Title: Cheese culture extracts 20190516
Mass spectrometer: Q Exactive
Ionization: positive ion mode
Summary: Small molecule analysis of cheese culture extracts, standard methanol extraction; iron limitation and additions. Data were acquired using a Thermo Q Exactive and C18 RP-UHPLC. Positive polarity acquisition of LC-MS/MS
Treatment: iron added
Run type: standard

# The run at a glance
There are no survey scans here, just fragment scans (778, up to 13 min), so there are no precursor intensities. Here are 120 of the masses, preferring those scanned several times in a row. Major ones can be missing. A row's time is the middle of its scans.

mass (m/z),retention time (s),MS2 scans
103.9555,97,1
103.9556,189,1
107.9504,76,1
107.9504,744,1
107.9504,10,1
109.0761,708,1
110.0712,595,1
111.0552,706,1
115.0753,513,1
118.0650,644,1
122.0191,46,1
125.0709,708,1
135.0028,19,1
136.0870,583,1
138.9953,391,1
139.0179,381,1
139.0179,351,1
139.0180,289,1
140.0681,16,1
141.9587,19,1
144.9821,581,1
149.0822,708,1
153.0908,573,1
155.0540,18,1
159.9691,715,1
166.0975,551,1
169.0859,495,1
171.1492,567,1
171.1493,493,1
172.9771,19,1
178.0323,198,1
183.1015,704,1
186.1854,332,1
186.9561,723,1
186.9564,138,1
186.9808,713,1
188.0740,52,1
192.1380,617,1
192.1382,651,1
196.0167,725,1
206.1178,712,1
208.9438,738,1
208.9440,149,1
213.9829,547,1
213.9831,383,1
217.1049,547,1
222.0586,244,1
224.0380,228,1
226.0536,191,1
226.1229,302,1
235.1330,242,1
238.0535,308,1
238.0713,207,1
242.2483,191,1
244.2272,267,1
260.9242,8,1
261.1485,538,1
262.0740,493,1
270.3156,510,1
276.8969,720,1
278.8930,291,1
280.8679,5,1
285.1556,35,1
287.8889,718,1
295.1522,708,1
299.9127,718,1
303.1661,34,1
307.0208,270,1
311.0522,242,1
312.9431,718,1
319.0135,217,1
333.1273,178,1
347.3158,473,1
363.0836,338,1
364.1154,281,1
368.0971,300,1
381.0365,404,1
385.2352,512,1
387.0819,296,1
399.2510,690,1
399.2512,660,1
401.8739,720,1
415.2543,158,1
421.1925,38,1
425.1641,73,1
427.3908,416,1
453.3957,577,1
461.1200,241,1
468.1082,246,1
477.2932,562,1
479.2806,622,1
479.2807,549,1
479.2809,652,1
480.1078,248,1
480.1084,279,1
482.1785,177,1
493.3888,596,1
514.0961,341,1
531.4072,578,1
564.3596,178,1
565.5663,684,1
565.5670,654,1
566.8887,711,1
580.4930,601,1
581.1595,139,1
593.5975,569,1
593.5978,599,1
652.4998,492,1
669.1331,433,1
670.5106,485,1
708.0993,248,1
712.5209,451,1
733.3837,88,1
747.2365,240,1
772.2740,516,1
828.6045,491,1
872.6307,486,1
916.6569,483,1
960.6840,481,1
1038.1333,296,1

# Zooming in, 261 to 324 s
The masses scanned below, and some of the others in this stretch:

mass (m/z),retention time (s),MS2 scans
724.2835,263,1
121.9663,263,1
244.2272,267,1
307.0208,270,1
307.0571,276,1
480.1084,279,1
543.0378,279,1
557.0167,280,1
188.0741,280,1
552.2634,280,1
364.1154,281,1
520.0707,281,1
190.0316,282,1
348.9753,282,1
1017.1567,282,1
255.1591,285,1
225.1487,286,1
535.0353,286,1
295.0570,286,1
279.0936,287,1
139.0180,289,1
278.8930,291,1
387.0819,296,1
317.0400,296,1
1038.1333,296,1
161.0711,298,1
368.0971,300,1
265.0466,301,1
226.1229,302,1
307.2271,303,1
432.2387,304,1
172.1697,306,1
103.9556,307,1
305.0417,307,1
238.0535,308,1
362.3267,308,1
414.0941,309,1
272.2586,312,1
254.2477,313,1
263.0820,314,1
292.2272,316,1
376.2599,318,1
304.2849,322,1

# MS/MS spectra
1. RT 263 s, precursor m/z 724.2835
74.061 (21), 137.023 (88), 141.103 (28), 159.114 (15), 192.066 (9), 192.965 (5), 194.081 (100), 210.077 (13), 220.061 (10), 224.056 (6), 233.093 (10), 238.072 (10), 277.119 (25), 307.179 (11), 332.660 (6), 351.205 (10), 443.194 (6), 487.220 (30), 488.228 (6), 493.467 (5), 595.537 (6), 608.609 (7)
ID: Assigned ions: 194.081 C10H12NO3+, 141.103 C7H13N2O+, 137.023 C7H5O3+. Tentative composition C35H42N5O12+. Estimated probability 0.59.

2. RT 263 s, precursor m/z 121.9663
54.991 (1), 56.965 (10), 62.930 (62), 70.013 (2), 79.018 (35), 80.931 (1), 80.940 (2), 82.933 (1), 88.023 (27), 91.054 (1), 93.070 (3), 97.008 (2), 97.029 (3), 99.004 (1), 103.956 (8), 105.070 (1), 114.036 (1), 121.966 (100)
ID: Neutral losses: H2O to 103.956.

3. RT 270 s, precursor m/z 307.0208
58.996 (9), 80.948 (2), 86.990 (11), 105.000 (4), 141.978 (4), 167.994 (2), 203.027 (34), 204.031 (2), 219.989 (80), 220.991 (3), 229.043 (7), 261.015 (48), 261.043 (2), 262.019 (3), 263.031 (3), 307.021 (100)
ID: Neutral losses: CH2O2 to 261.015. Assigned ions: 261.015 C12H9N2OS2+, 219.989 C10H6NOS2+. Tentatively O=C(O)C1CSC(c2csc(-c3ccccc3O)n2)=N1 (C13H10N2O3S2, [M+H]+). Estimated probability 0.54. Likely class: Carboxylic acids and derivatives.
Chance of each structure for C13H10N2O3S2 [M+H]+: O=C(O)C1CSC(c2csc(-c3ccccc3O)n2)=N1, p=0.54; C=COc1ccc2nc(C3=NC(C(=O)O)CS3)sc2c1, p=0.06; O=C(O)C1CSC(C=Cc2nc3ccc(O)cc3s2)=N1, p=0.03; none of these, p=0.37

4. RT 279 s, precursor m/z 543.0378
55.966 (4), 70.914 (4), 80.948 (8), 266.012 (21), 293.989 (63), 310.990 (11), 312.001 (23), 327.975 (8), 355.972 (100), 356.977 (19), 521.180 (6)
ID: Reads as inorganic or metal-containing ion. Estimated probability 0.80.

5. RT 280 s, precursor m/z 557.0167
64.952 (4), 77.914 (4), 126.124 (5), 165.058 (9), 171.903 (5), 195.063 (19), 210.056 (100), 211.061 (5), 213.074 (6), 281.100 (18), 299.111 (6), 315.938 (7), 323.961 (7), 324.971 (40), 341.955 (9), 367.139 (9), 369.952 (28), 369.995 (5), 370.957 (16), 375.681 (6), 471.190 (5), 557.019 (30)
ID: Reads as inorganic or metal-containing ion. Estimated probability 0.80.

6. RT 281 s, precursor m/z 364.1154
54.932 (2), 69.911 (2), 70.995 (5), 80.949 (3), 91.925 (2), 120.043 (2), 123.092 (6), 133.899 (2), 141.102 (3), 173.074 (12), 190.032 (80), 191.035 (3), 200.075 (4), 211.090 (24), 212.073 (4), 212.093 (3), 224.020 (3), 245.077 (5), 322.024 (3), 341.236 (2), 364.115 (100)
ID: Fragments: 245.077 C10H17N2OS2+, 211.090 C10H15N2OS+, 190.032 C10H8NOS+, 173.074 C7H13N2OS+, 123.092 C7H11N2+, 70.995 C3H3S+. C17H22N3O2S2+; most likely C17H21N3O2S2 as [M+H]+. No structure assigned. Estimated probability 0.83.

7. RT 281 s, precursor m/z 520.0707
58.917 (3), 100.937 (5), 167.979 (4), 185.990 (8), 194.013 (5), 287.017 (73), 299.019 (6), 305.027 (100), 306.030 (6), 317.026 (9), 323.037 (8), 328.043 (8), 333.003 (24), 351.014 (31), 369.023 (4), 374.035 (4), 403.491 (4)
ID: Formula candidates: C21H23NNaO9S2+ 0.55. If right, neutral C21H23NO9S2, [M+Na]+. Under C21H23NNaO9S2+: assigned product ions: 194.013 C5H8NO5S+, 185.990 C3H8NO4S2+.

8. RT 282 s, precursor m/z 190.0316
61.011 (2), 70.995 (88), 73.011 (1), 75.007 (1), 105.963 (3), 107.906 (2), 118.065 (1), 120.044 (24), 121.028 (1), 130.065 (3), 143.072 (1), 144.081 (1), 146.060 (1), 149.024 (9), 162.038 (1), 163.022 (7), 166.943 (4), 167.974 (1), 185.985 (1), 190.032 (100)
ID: Assigned ions: 120.044 C7H6NO+, 70.995 C3H3S+. Tentatively Aeruginol, OCc1csc(-c2ccccc2O)n1 or a related isomer (C10H9NO2S, [M+H-H2O]+). Estimated probability 0.51.
Chance of each structure for C10H9NO2S [M+H-H2O]+: Aeruginol, OCc1csc(-c2ccccc2O)n1, p=0.45; none of these, p=0.55

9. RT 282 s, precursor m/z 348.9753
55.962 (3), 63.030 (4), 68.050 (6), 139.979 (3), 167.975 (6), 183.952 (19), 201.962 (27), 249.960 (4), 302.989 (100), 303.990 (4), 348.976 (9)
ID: Formula candidates: C13H10BrN4OS+ 0.10.

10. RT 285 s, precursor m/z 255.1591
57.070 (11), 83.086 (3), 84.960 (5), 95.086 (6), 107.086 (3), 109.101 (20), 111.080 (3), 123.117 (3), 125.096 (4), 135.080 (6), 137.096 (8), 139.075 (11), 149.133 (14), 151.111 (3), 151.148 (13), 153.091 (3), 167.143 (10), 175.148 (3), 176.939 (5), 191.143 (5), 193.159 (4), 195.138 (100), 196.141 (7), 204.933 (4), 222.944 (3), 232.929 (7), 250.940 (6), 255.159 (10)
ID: Neutral losses: C2H4O2 to 195.138, C6H10O4 to 109.101. Fragment formulas: 195.138 C12H19O2+, 149.133 C11H17+, 109.101 C8H13+. C14H23O4+; most likely C14H22O4 as [M+H]+. No structure assigned. Estimated probability 0.90.

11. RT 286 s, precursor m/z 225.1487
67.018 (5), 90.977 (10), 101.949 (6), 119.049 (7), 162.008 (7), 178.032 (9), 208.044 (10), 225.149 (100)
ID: Fragments: 119.049 C8H7O+, 67.018 C4H3O+. Tentative composition C13H21O3+.

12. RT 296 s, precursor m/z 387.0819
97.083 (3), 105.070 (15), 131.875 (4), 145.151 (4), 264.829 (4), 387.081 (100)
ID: Tentative composition C17H20N2NaO3S2+. This ion alone may not settle the call.

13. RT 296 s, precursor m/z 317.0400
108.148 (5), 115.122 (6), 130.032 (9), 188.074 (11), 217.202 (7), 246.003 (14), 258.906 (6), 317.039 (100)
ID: Tentative composition C13H14N2NaO2S2+. This ion alone may not settle the call.

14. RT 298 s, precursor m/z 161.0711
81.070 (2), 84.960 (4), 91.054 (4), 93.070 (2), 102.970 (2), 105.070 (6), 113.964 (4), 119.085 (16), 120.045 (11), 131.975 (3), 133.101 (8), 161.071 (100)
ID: Fragments: 120.045 C7H6NO+, 105.070 C8H9+, 93.070 C7H9+, 91.054 C7H7+. Ion formula C9H9N2O+; adduct and structure open.

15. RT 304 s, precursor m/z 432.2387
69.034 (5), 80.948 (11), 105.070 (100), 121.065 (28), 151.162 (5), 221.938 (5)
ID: Assigned ions: 121.065 C8H9O+, 105.070 C8H9+, 69.034 C4H5O+. Tentative composition C24H34NO6+. Estimated probability 0.85.

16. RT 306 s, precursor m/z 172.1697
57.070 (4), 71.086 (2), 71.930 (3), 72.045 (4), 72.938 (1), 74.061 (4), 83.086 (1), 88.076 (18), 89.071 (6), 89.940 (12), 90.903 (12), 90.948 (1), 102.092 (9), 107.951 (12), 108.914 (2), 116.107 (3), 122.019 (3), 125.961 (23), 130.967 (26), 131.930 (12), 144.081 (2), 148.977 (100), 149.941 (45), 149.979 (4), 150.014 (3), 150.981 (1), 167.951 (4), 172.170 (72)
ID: Peaks explained: 102.092 C5H12NO+, 88.076 C4H10NO+, 74.061 C3H8NO+. Tentative composition C10H22NO+. Much of the strong signal is not assigned to this ion.

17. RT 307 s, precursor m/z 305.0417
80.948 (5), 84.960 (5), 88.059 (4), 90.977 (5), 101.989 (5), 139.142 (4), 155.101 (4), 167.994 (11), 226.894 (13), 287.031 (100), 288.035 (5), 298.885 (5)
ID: Neutral losses: H2O to 287.031. Formula candidates: C14H13N2O2S2+ 0.17.

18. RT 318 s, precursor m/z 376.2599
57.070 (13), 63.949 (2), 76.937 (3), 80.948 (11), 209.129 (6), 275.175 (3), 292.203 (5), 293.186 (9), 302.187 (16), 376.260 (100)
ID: [M+H]+ of C21H33N3O3, probably CC(C)(C)C(=O)Nc1cc(NC(=O)C(C)(C)C)cc(NC(=O)C(C)(C)C)c1. Estimated probability 0.73.
Chance of each structure for C21H33N3O3 [M+H]+: CC(C)(C)C(=O)Nc1cc(NC(=O)C(C)(C)C)cc(NC(=O)C(C)(C)C)c1, p=0.73; none of these, p=0.27

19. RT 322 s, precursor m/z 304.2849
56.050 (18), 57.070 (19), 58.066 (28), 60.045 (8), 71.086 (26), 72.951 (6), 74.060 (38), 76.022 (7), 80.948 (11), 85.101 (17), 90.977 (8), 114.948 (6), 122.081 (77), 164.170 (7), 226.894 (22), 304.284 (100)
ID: Fragment formulas: 122.081 C4H12NO3+, 74.060 C3H8NO+. C17H38NO3+; most likely C17H37NO3 as [M+H]+. No structure assigned. Estimated probability 0.77.
Chance of each structure for C17H37NO3 [M+H]+: N,N-bis(2-hydroxyethyl)tridecan-1-amine oxide, CCCCCCCCCCCCC[N+]([O-])(CCO)CCO, p=0.51; CCCCCCCCCCCC(C)[N+]([O-])(CCO)CCO (in silico), p=0.03; none of these, p=0.46

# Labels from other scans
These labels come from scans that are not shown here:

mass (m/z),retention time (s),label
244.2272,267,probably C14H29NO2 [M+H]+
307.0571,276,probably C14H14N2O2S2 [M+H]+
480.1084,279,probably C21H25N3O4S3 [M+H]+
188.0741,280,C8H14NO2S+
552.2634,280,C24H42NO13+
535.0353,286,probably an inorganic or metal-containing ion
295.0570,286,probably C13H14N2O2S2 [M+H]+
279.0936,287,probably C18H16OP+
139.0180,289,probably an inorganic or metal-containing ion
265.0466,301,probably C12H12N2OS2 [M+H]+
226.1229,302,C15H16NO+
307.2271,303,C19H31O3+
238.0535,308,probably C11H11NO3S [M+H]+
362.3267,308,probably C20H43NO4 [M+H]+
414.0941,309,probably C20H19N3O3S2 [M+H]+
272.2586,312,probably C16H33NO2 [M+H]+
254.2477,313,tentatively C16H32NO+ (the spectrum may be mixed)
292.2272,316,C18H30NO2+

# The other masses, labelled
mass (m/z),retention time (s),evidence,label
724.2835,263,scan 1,tentatively C35H42N5O12+
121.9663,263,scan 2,not assigned
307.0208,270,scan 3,"tentatively O=C(O)C1CSC(c2csc(-c3ccccc3O)n2)=N1, C13H10N2O3S2 [M+H]+"
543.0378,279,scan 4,probably an inorganic or metal-containing ion
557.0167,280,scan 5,probably an inorganic or metal-containing ion
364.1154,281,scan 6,probably C17H21N3O2S2 [M+H]+
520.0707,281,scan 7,not assigned
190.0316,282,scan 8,"tentatively Aeruginol or an isomer, C10H9NO2S [M+H-H2O]+"
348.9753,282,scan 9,not assigned
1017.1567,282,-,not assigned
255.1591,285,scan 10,probably C14H22O4 [M+H]+
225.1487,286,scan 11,tentatively C13H21O3+
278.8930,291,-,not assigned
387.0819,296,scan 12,tentatively C17H20N2NaO3S2+
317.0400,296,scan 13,tentatively C13H14N2NaO2S2+
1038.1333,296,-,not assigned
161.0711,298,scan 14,probably C9H9N2O+
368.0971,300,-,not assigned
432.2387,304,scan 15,tentatively C24H34NO6+
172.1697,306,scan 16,tentatively C10H22NO+ (the spectrum may be mixed)
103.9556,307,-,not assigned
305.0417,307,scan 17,not assigned
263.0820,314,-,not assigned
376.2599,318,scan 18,"likely CC(C)(C)C(=O)Nc1cc(NC(=O)C(C)(C)C)cc(NC(=O)C(C)(C)C)c1, C21H33N3O3 [M+H]+, usually a lab contaminant"
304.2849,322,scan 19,probably C17H37NO3 [M+H]+